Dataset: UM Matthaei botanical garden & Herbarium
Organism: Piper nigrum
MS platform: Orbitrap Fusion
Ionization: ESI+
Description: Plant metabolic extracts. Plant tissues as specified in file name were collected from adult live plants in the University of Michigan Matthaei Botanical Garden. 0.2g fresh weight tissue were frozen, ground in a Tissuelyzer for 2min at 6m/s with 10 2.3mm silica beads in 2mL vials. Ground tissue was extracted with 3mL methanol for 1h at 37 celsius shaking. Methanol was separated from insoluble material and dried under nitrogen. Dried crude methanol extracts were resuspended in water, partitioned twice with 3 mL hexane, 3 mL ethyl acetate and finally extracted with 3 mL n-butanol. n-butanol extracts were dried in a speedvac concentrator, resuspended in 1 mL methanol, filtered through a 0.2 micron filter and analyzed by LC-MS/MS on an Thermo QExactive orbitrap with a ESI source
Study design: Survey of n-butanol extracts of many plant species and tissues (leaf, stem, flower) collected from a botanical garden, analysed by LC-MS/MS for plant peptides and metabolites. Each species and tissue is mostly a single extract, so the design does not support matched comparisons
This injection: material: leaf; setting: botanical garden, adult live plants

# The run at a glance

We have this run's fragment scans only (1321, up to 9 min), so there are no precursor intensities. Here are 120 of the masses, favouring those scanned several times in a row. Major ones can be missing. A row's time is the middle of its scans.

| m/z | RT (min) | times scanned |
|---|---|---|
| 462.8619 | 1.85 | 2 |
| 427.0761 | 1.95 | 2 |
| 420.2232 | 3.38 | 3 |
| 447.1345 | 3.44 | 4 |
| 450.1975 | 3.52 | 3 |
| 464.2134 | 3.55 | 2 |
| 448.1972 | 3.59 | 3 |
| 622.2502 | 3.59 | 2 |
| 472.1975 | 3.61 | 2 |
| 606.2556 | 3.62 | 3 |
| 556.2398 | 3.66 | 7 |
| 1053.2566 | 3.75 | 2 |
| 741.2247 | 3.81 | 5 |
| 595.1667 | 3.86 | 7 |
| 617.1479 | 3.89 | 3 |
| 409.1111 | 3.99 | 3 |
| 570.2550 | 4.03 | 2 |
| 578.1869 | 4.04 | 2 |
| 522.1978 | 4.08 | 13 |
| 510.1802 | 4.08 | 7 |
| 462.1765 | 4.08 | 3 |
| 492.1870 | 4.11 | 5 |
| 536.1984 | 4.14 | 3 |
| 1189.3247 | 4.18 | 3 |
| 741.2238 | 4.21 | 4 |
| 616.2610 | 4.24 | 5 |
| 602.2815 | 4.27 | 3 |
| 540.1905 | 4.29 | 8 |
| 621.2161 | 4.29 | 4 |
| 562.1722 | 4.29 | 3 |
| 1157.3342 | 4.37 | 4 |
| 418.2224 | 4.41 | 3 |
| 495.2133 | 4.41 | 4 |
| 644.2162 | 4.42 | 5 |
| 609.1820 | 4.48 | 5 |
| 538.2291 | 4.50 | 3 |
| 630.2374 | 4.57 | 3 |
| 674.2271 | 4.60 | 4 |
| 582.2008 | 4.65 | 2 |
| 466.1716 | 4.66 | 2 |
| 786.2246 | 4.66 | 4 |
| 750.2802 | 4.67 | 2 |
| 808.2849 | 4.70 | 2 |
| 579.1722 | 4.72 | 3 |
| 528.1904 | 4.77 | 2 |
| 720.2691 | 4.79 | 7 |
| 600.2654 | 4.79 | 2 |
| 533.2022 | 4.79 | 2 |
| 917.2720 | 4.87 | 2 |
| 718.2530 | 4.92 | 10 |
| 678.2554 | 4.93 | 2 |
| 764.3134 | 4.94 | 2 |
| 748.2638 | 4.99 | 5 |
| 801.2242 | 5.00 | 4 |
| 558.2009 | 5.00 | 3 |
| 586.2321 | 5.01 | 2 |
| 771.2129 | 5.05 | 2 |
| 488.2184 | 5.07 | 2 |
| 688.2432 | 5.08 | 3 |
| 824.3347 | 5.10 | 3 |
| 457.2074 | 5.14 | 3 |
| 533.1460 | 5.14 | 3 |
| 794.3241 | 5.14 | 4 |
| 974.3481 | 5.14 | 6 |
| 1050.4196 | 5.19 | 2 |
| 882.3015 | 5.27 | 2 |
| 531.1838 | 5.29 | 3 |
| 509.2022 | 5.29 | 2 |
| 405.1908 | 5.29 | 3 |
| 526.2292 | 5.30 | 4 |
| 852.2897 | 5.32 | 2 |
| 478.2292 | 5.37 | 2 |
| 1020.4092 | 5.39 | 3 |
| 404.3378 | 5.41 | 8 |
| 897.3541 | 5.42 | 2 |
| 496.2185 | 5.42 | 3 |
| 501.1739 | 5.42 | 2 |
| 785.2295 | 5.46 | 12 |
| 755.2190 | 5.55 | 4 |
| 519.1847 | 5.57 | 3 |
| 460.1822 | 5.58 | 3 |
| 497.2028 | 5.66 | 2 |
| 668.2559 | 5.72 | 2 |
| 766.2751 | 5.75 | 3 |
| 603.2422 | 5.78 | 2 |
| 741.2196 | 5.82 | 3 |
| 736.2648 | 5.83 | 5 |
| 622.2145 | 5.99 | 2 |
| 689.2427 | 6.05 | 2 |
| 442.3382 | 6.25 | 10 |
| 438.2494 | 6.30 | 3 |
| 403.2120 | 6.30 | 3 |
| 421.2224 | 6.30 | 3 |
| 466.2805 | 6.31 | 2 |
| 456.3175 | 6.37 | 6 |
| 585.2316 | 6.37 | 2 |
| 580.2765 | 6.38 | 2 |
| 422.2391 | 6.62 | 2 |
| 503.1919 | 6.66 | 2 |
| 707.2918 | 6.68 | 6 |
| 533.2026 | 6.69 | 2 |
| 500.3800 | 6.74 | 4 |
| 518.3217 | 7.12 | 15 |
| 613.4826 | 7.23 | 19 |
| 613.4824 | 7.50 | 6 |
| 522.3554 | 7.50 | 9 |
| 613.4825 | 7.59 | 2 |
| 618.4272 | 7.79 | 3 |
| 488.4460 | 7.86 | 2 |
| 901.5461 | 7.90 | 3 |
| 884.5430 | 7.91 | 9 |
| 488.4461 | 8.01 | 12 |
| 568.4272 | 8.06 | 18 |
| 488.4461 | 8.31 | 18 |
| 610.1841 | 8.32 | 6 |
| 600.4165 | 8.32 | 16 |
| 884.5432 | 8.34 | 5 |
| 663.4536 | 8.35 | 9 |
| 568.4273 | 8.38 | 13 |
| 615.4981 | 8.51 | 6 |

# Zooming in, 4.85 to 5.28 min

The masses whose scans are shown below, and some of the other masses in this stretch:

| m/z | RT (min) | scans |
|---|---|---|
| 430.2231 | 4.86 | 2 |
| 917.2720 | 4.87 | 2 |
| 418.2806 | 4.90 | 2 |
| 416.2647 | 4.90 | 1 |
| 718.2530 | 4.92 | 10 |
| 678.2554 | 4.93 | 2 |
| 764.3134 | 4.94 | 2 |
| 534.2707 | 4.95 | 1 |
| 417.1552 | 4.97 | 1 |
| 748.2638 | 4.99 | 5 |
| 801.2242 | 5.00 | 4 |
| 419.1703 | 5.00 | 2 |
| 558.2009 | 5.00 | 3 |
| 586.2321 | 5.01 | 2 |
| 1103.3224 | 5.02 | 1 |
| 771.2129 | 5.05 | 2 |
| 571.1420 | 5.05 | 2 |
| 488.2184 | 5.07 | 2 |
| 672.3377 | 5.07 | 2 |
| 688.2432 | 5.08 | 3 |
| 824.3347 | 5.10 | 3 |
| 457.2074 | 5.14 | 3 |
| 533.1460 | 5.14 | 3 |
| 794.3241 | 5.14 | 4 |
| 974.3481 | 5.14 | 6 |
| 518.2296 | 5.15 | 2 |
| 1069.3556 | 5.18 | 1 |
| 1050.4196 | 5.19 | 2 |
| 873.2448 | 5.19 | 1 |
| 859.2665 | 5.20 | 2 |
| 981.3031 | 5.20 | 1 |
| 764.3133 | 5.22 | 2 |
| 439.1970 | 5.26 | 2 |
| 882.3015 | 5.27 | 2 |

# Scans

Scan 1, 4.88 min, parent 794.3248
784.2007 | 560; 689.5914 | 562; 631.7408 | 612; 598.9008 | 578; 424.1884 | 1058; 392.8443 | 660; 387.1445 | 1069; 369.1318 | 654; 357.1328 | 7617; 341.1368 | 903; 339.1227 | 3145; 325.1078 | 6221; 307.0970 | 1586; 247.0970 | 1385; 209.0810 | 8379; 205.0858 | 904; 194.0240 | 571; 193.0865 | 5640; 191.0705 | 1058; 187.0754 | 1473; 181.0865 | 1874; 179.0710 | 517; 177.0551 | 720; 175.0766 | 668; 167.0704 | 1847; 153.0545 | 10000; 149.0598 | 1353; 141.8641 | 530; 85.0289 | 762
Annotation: Tentatively COc1cc(C(O)C(CO)Oc2c(OC)cc(C3OC(c4cc(OC)c(O)c(OC)c4)C4COCC34)cc2OC)ccc1OC1OC(CO)C(O)C(O)C1O or a related isomer (C38H48O17, [M+NH4]+). (p = 0.51). Likely class: Lignan glycosides.
Peak formulas, by exact mass:
  85.0289 = C4H5O2+
  149.0598 = C9H9O2+
  153.0545 = C8H9O3+
  167.0704 = C9H11O3+
  175.0766 = C11H11O2+
  177.0551 = C10H9O3+
  179.0710 = C10H11O3+
  181.0865 = C10H13O3+
  187.0754 = C12H11O2+
  191.0705 = C11H11O3+
  193.0865 = C11H13O3+
  205.0858 = C12H13O3+
  209.0810 = C11H13O4+
  247.0970 = C14H15O4+
  307.0970 = C19H15O4+
  325.1078 = C19H17O5+
  339.1227 = C20H19O5+
  357.1328 = C20H21O6+
  387.1445 = C21H23O7+
  424.1884 = C25H28O6+•

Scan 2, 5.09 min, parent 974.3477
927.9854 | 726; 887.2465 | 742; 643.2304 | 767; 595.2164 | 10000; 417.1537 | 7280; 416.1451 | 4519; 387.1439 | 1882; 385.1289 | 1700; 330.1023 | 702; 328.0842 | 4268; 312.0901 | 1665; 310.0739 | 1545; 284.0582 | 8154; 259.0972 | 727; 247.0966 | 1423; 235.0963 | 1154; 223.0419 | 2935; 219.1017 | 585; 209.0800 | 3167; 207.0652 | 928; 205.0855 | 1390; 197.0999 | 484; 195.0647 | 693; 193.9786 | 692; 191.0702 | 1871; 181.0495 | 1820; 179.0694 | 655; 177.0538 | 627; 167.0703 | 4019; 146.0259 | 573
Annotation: Tentative composition C47H57N3NaO18+. This ion alone may not settle the call. (p = 0.69).
Peak formulas, by exact mass:
  167.0703 = C9H11O3+
  181.0495 = C9H9O4+
  191.0702 = C11H11O3+
  195.0647 = C10H11O4+
  205.0855 = C12H13O3+
  207.0652 = C11H11O4+
  209.0800 = C9H11N3O3+•
  219.1017 = C13H15O3+
  235.0963 = C13H15O4+
  247.0966 = C14H15O4+
  259.0972 = C15H15O4+
  312.0901 = C8H19NNaO10+
  385.1289 = C21H21O7+
  887.2465 = C42H44N2NaO18+ (loss of C5H13N)

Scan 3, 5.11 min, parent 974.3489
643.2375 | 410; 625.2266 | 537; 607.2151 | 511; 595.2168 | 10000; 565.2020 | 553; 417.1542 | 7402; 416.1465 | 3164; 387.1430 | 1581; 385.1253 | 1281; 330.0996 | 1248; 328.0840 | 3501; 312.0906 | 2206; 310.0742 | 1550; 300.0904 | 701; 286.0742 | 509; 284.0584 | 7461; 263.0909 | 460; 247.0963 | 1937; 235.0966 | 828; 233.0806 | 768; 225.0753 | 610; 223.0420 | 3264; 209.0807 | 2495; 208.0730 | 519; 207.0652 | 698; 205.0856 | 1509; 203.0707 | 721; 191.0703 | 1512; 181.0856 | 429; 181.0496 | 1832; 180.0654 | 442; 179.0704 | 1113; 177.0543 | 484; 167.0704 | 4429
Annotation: Tentative composition C47H57N3NaO18+. This ion alone may not settle the call. (p = 0.74).
Peak formulas, by exact mass:
  167.0704 = C9H11O3+
  177.0543 = C10H9O3+
  179.0704 = C10H11O3+
  180.0654 = C9H10NO3+
  181.0496 = C9H9O4+
  181.0856 = C10H13O3+
  191.0703 = C11H11O3+
  203.0707 = C12H11O3+
  205.0856 = C12H13O3+
  207.0652 = C11H11O4+
  209.0807 = C11H13O4+
  225.0753 = C11H13O5+
  233.0806 = C13H13O4+
  235.0966 = C13H15O4+
  247.0963 = C14H15O4+
  263.0909 = C14H15O5+
  312.0906 = C8H19NNaO10+
  330.0996 = C21H13N3Na+

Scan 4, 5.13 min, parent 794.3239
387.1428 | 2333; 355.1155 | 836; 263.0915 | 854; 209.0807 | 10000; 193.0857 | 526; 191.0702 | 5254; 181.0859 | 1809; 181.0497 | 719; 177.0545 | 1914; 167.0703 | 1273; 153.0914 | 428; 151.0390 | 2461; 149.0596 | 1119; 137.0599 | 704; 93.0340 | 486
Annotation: Tentatively COc1cc(C(O)C(CO)Oc2c(OC)cc(C3OC(c4cc(OC)c(O)c(OC)c4)C4COCC34)cc2OC)ccc1OC1OC(CO)C(O)C(O)C1O or a related isomer (C38H48O17, [M+NH4]+). (p = 0.52). Likely class: Lignan glycosides.
Peak formulas, by exact mass:
  93.0340 = C6H5O+
  137.0599 = C8H9O2+
  149.0596 = C9H9O2+
  151.0390 = C8H7O3+
  153.0914 = C9H13O2+
  167.0703 = C9H11O3+
  177.0545 = C10H9O3+
  181.0497 = C9H9O4+
  181.0859 = C10H13O3+
  191.0702 = C11H11O3+
  193.0857 = C11H13O3+
  209.0807 = C11H13O4+
  263.0915 = C14H15O5+
  387.1428 = C21H23O7+

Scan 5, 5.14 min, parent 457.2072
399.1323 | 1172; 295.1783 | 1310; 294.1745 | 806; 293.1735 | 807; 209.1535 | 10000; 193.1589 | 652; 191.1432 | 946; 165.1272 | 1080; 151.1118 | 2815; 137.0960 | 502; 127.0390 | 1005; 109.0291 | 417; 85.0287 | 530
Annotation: Likely formula C22H32O10 ([M+H]+, ion C22H33O10+). (p = 0.90).
Chance of each structure for C22H32O10 [M+H]+:
  CC1=CC(=O)CC(C)(C)C1C=CC(C)OC1OC(COC(=O)CC(=O)O)C(O)C(O)C1O (in silico) 15%
  not listed 85%
Peak formulas, by exact mass:
  85.0287 = C4H5O2+
  109.0291 = C6H5O2+
  127.0390 = C6H7O3+
  137.0960 = C9H13O+
  151.1118 = C10H15O+
  165.1272 = C11H17O+
  191.1432 = C13H19O+
  193.1589 = C13H21O+
  209.1535 = C13H21O2+

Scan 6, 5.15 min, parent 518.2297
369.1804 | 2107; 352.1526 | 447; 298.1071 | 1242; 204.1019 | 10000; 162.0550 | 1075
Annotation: Likely formula C29H31N3O6 ([M+H]+, ion C29H32N3O6+). (p = 0.71).
Peak formulas, by exact mass:
  162.0550 = C9H8NO2+
  204.1019 = C12H14NO2+
  298.1071 = C17H16NO4+
  352.1526 = C16H22N3O6+ (loss of C13H10)
  369.1804 = C21H25N2O4+ (loss of C8H7NO2)

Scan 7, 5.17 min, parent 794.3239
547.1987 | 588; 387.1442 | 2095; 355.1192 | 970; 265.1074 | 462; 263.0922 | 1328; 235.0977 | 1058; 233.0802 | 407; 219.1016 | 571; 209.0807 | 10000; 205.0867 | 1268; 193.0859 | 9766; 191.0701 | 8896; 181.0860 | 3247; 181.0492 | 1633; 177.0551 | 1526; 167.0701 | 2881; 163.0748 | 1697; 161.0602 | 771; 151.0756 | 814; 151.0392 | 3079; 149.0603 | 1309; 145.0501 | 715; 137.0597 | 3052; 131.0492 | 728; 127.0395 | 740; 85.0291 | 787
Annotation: Tentatively COc1cc(C(O)C(CO)Oc2c(OC)cc(C3OC(c4cc(OC)c(O)c(OC)c4)C4COCC34)cc2OC)ccc1OC1OC(CO)C(O)C(O)C1O or a related isomer (C38H48O17, [M+NH4]+). (p = 0.52). Likely class: Lignan glycosides.
Peak formulas, by exact mass:
  85.0291 = C4H5O2+
  127.0395 = C6H7O3+
  131.0492 = C9H7O+
  137.0597 = C8H9O2+
  145.0501 = C6H9O4+
  149.0603 = C9H9O2+
  151.0392 = C8H7O3+
  151.0756 = C9H11O2+
  161.0602 = C10H9O2+
  163.0748 = C10H11O2+
  167.0701 = C9H11O3+
  177.0551 = C10H9O3+
  181.0492 = C9H9O4+
  181.0860 = C10H13O3+
  191.0701 = C11H11O3+
  193.0859 = C11H13O3+
  205.0867 = C12H13O3+
  209.0807 = C11H13O4+
  219.1016 = C13H15O3+
  233.0802 = C13H13O4+
  235.0977 = C13H15O4+
  263.0922 = C14H15O5+
  265.1074 = C14H17O5+
  355.1192 = C20H19O6+
  387.1442 = C21H23O7+

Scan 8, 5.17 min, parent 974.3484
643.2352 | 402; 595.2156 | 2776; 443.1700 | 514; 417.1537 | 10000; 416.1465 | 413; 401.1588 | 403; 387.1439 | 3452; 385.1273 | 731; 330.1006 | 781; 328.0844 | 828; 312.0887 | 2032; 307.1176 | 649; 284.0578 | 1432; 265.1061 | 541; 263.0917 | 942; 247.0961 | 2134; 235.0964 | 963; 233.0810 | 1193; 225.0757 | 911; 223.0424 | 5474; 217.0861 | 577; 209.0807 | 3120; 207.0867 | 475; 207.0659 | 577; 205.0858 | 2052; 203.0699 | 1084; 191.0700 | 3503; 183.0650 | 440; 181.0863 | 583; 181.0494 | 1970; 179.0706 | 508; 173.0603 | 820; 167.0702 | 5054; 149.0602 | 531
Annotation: Tentative composition C47H57N3NaO18+. This ion alone may not settle the call. (p = 0.67).
Peak formulas, by exact mass:
  149.0602 = C9H9O2+
  167.0702 = C9H11O3+
  173.0603 = C11H9O2+
  179.0706 = C10H11O3+
  181.0494 = C9H9O4+
  181.0863 = C10H13O3+
  183.0650 = C9H11O4+
  191.0700 = C11H11O3+
  203.0699 = C12H11O3+
  205.0858 = C12H13O3+
  207.0659 = C11H11O4+
  207.0867 = C8H15O6+
  209.0807 = C11H13O4+
  217.0861 = C13H13O3+
  223.0424 = C5H12NaO8+
  225.0757 = C11H13O5+
  233.0810 = C13H13O4+
  235.0964 = C13H15O4+
  247.0961 = C14H15O4+
  263.0917 = C14H15O5+
  307.1176 = C16H19O6+
  312.0887 = C17H14NO5+
  330.1006 = C21H13N3Na+

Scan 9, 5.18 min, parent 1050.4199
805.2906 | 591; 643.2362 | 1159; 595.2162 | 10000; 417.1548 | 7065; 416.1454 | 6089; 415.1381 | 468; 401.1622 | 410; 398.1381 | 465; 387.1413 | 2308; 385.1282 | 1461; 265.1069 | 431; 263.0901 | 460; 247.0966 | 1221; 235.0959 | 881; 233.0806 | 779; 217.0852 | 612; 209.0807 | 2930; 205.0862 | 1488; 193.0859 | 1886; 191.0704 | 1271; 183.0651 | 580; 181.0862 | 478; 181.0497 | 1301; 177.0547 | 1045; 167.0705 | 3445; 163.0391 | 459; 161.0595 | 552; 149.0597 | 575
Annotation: The ion is C50H68NO23+. (p = 0.91). Likely class: Lignan glycosides.
Peak formulas, by exact mass:
  149.0597 = C9H9O2+
  161.0595 = C10H9O2+
  163.0391 = C9H7O3+
  167.0705 = C9H11O3+
  177.0547 = C10H9O3+
  181.0497 = C9H9O4+
  181.0862 = C10H13O3+
  183.0651 = C9H11O4+
  191.0704 = C11H11O3+
  193.0859 = C11H13O3+
  205.0862 = C12H13O3+
  209.0807 = C11H13O4+
  217.0852 = C13H13O3+
  233.0806 = C13H13O4+
  235.0959 = C13H15O4+
  247.0966 = C14H15O4+
  265.1069 = C14H17O5+
  385.1282 = C21H21O7+
  398.1381 = C25H20NO4+
  415.1381 = C22H23O8+
  416.1454 = C32H18N+
  417.1548 = C22H25O8+
  595.2162 = C32H35O11+
  643.2362 = C33H39O13+
  805.2906 = C39H49O18+

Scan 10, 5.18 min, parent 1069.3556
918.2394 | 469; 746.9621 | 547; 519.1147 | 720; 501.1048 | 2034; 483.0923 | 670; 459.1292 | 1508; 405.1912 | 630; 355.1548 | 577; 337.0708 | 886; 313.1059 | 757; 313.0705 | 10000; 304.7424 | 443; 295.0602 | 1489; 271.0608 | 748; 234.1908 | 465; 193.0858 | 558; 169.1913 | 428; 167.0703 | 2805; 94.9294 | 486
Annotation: Tentative composition C52H61O24+. (p = 0.74).
Peak formulas, by exact mass:
  167.0703 = C9H11O3+
  193.0858 = C11H13O3+
  271.0608 = C15H11O5+
  295.0602 = C17H11O5+
  313.0705 = C17H13O6+
  313.1059 = C18H17O5+
  337.0708 = C19H13O6+
  355.1548 = C21H23O5+
  405.1912 = C22H29O7+
  459.1292 = C23H23O10+
  483.0923 = C24H19O11+
  501.1048 = C24H21O12+
  519.1147 = C24H23O13+

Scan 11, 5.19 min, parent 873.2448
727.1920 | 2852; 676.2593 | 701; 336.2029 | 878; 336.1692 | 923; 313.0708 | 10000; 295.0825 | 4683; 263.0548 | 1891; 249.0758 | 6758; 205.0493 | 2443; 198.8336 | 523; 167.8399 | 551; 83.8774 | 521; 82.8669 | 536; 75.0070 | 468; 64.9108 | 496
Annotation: Tentative composition C39H46NaO21+. This ion alone may not settle the call. (p = 0.51).
Peak formulas, by exact mass:
  75.0070 = C2H3O3+
  205.0493 = C11H9O4+
  249.0758 = C13H13O5+
  263.0548 = C13H11O6+
  295.0825 = C14H15O7+
  313.0708 = C17H13O6+

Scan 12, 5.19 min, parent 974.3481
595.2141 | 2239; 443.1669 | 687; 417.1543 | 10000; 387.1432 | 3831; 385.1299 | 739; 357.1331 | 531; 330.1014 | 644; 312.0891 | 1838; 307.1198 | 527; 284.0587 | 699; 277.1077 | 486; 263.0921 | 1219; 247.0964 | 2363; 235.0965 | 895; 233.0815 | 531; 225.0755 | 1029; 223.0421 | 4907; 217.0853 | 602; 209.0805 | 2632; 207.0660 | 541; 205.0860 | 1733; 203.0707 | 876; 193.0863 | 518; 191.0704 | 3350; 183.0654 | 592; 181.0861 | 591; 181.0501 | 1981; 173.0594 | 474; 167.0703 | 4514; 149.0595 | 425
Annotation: Tentative composition C47H57N3NaO18+. This ion alone may not settle the call. (p = 0.77).
Peak formulas, by exact mass:
  149.0595 = C9H9O2+
  167.0703 = C9H11O3+
  173.0594 = C11H9O2+
  181.0501 = C9H9O4+
  181.0861 = C10H13O3+
  183.0654 = C9H11O4+
  191.0704 = C11H11O3+
  193.0863 = C11H13O3+
  203.0707 = C12H11O3+
  205.0860 = C12H13O3+
  207.0660 = C11H11O4+
  209.0805 = C11H13O4+
  223.0421 = C5H12NaO8+
  225.0755 = C11H13O5+
  233.0815 = C13H13O4+
  235.0965 = C13H15O4+
  247.0964 = C14H15O4+
  263.0921 = C14H15O5+
  277.1077 = C15H17O5+
  284.0587 = C6H15NNaO10+
  307.1198 = C20H16N2Na+
  312.0891 = C8H19NNaO10+

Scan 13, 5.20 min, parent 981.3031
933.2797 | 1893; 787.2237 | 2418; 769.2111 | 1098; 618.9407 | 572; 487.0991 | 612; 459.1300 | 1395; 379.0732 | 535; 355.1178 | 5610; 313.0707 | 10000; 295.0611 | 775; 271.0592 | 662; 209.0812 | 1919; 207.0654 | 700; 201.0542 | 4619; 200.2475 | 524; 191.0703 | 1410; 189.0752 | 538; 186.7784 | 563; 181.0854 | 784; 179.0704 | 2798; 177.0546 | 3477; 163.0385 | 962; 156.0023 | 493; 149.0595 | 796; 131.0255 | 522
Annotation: Tentative composition C48H53O22+. (p = 0.69).
Peak formulas, by exact mass:
  149.0595 = C9H9O2+
  163.0385 = C9H7O3+
  177.0546 = C10H9O3+
  179.0704 = C10H11O3+
  181.0854 = C10H13O3+
  189.0752 = C8H13O5+
  191.0703 = C11H11O3+
  201.0542 = C12H9O3+
  207.0654 = C11H11O4+
  209.0812 = C11H13O4+
  271.0592 = C15H11O5+
  295.0611 = C17H11O5+
  313.0707 = C17H13O6+
  355.1178 = C20H19O6+
  379.0732 = C10H19O15+
  459.1300 = C23H23O10+
  769.2111 = C41H37O15+
  787.2237 = C41H39O16+ (loss of C7H14O6)
  933.2797 = C47H49O20+ (loss of CH4O2)

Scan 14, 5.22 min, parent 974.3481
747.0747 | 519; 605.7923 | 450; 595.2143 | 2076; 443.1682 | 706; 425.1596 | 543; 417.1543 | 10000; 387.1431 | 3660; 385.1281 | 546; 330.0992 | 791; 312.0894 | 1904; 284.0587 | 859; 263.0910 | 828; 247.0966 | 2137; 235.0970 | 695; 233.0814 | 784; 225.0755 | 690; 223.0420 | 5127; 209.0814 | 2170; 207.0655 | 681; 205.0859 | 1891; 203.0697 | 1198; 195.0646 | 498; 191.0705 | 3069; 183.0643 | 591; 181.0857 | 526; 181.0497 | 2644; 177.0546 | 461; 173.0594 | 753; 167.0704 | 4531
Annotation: Tentative composition C47H57N3NaO18+. This ion alone may not settle the call. (p = 0.86).
Peak formulas, by exact mass:
  167.0704 = C9H11O3+
  173.0594 = C11H9O2+
  177.0546 = C10H9O3+
  181.0497 = C9H9O4+
  181.0857 = C10H13O3+
  191.0705 = C11H11O3+
  203.0697 = C12H11O3+
  205.0859 = C12H13O3+
  207.0655 = C11H11O4+
  209.0814 = C11H13O4+
  225.0755 = C11H13O5+
  233.0814 = C13H13O4+
  235.0970 = C13H15O4+
  247.0966 = C14H15O4+
  263.0910 = C14H15O5+
  284.0587 = C6H15NNaO10+
  312.0894 = C8H19NNaO10+

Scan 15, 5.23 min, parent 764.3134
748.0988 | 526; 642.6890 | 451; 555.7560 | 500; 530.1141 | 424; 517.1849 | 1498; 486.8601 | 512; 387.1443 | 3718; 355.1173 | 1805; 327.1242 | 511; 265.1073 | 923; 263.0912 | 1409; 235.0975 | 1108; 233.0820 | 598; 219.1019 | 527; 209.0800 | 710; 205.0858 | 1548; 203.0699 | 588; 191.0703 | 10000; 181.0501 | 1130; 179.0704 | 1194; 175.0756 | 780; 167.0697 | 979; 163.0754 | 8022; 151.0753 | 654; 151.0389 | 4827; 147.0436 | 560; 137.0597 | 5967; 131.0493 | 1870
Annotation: Likely formula C37H46O16 ([M+NH4]+, ion C37H50NO16+). (p = 0.99). Likely class: Lignan glycosides.
Peak formulas, by exact mass:
  131.0493 = C9H7O+
  137.0597 = C8H9O2+
  147.0436 = C9H7O2+
  151.0389 = C8H7O3+
  151.0753 = C9H11O2+
  163.0754 = C10H11O2+
  167.0697 = C9H11O3+
  175.0756 = C11H11O2+
  179.0704 = C10H11O3+
  181.0501 = C9H9O4+
  191.0703 = C11H11O3+
  203.0699 = C12H11O3+
  205.0858 = C12H13O3+
  219.1019 = C13H15O3+
  233.0820 = C13H13O4+
  235.0975 = C13H15O4+
  263.0912 = C14H15O5+
  265.1073 = C14H17O5+
  327.1242 = C19H19O5+
  355.1173 = C20H19O6+
  387.1443 = C21H23O7+
  530.1141 = C21H24NO15+

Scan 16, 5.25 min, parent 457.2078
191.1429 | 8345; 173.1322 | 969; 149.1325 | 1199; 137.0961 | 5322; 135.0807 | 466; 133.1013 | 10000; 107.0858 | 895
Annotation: The ion is C22H33O10+. (p = 1.00). Likely class: Fatty Acyls.
Peak formulas, by exact mass:
  107.0858 = C8H11+
  133.1013 = C10H13+
  135.0807 = C9H11O+
  137.0961 = C9H13O+
  149.1325 = C11H17+
  173.1322 = C13H17+
  191.1429 = C13H19O+

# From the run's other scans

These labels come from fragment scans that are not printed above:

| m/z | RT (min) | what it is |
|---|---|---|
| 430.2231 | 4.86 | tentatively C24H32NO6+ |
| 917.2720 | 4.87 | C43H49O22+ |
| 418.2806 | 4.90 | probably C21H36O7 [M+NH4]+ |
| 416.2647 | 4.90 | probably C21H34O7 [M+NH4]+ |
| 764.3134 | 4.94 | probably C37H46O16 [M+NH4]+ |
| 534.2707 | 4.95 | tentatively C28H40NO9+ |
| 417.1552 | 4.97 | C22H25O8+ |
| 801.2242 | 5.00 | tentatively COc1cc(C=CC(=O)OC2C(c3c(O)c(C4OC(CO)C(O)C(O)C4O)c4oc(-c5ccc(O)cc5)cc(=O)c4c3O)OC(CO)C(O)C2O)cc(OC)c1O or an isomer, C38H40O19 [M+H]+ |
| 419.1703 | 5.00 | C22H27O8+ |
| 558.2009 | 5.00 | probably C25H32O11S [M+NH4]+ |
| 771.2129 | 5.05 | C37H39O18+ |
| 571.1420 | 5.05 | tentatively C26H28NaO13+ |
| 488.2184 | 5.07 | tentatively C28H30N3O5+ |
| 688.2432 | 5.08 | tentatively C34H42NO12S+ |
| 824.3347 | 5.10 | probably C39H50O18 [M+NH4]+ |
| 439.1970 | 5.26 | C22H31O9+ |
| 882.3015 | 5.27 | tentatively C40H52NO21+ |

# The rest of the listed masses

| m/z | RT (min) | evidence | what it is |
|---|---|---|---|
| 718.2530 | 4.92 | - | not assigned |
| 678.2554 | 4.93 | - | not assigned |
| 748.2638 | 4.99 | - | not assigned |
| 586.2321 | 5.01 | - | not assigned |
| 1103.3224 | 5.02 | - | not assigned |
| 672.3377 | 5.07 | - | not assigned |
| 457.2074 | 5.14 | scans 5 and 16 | probably C22H32O10 [M+H]+ |
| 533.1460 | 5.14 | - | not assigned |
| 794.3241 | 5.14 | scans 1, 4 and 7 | tentatively COc1cc(C(O)C(CO)Oc2c(OC)cc(C3OC(c4cc(OC)c(O)c(OC)c4)C4COCC34)cc2OC)ccc1OC1OC(CO)C(O)C(O)C1O or an isomer, C38H48O17 [M+NH4]+ |
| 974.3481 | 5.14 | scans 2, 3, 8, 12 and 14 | tentatively C47H57N3NaO18+ |
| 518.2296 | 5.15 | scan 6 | probably C29H31N3O6 [M+H]+ |
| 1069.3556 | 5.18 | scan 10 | tentatively C52H61O24+ |
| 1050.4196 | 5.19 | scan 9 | C50H68NO23+ |
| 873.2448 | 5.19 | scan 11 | tentatively C39H46NaO21+ |
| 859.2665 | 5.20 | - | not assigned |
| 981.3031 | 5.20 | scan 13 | tentatively C48H53O22+ |
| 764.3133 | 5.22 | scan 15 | probably C37H46O16 [M+NH4]+ |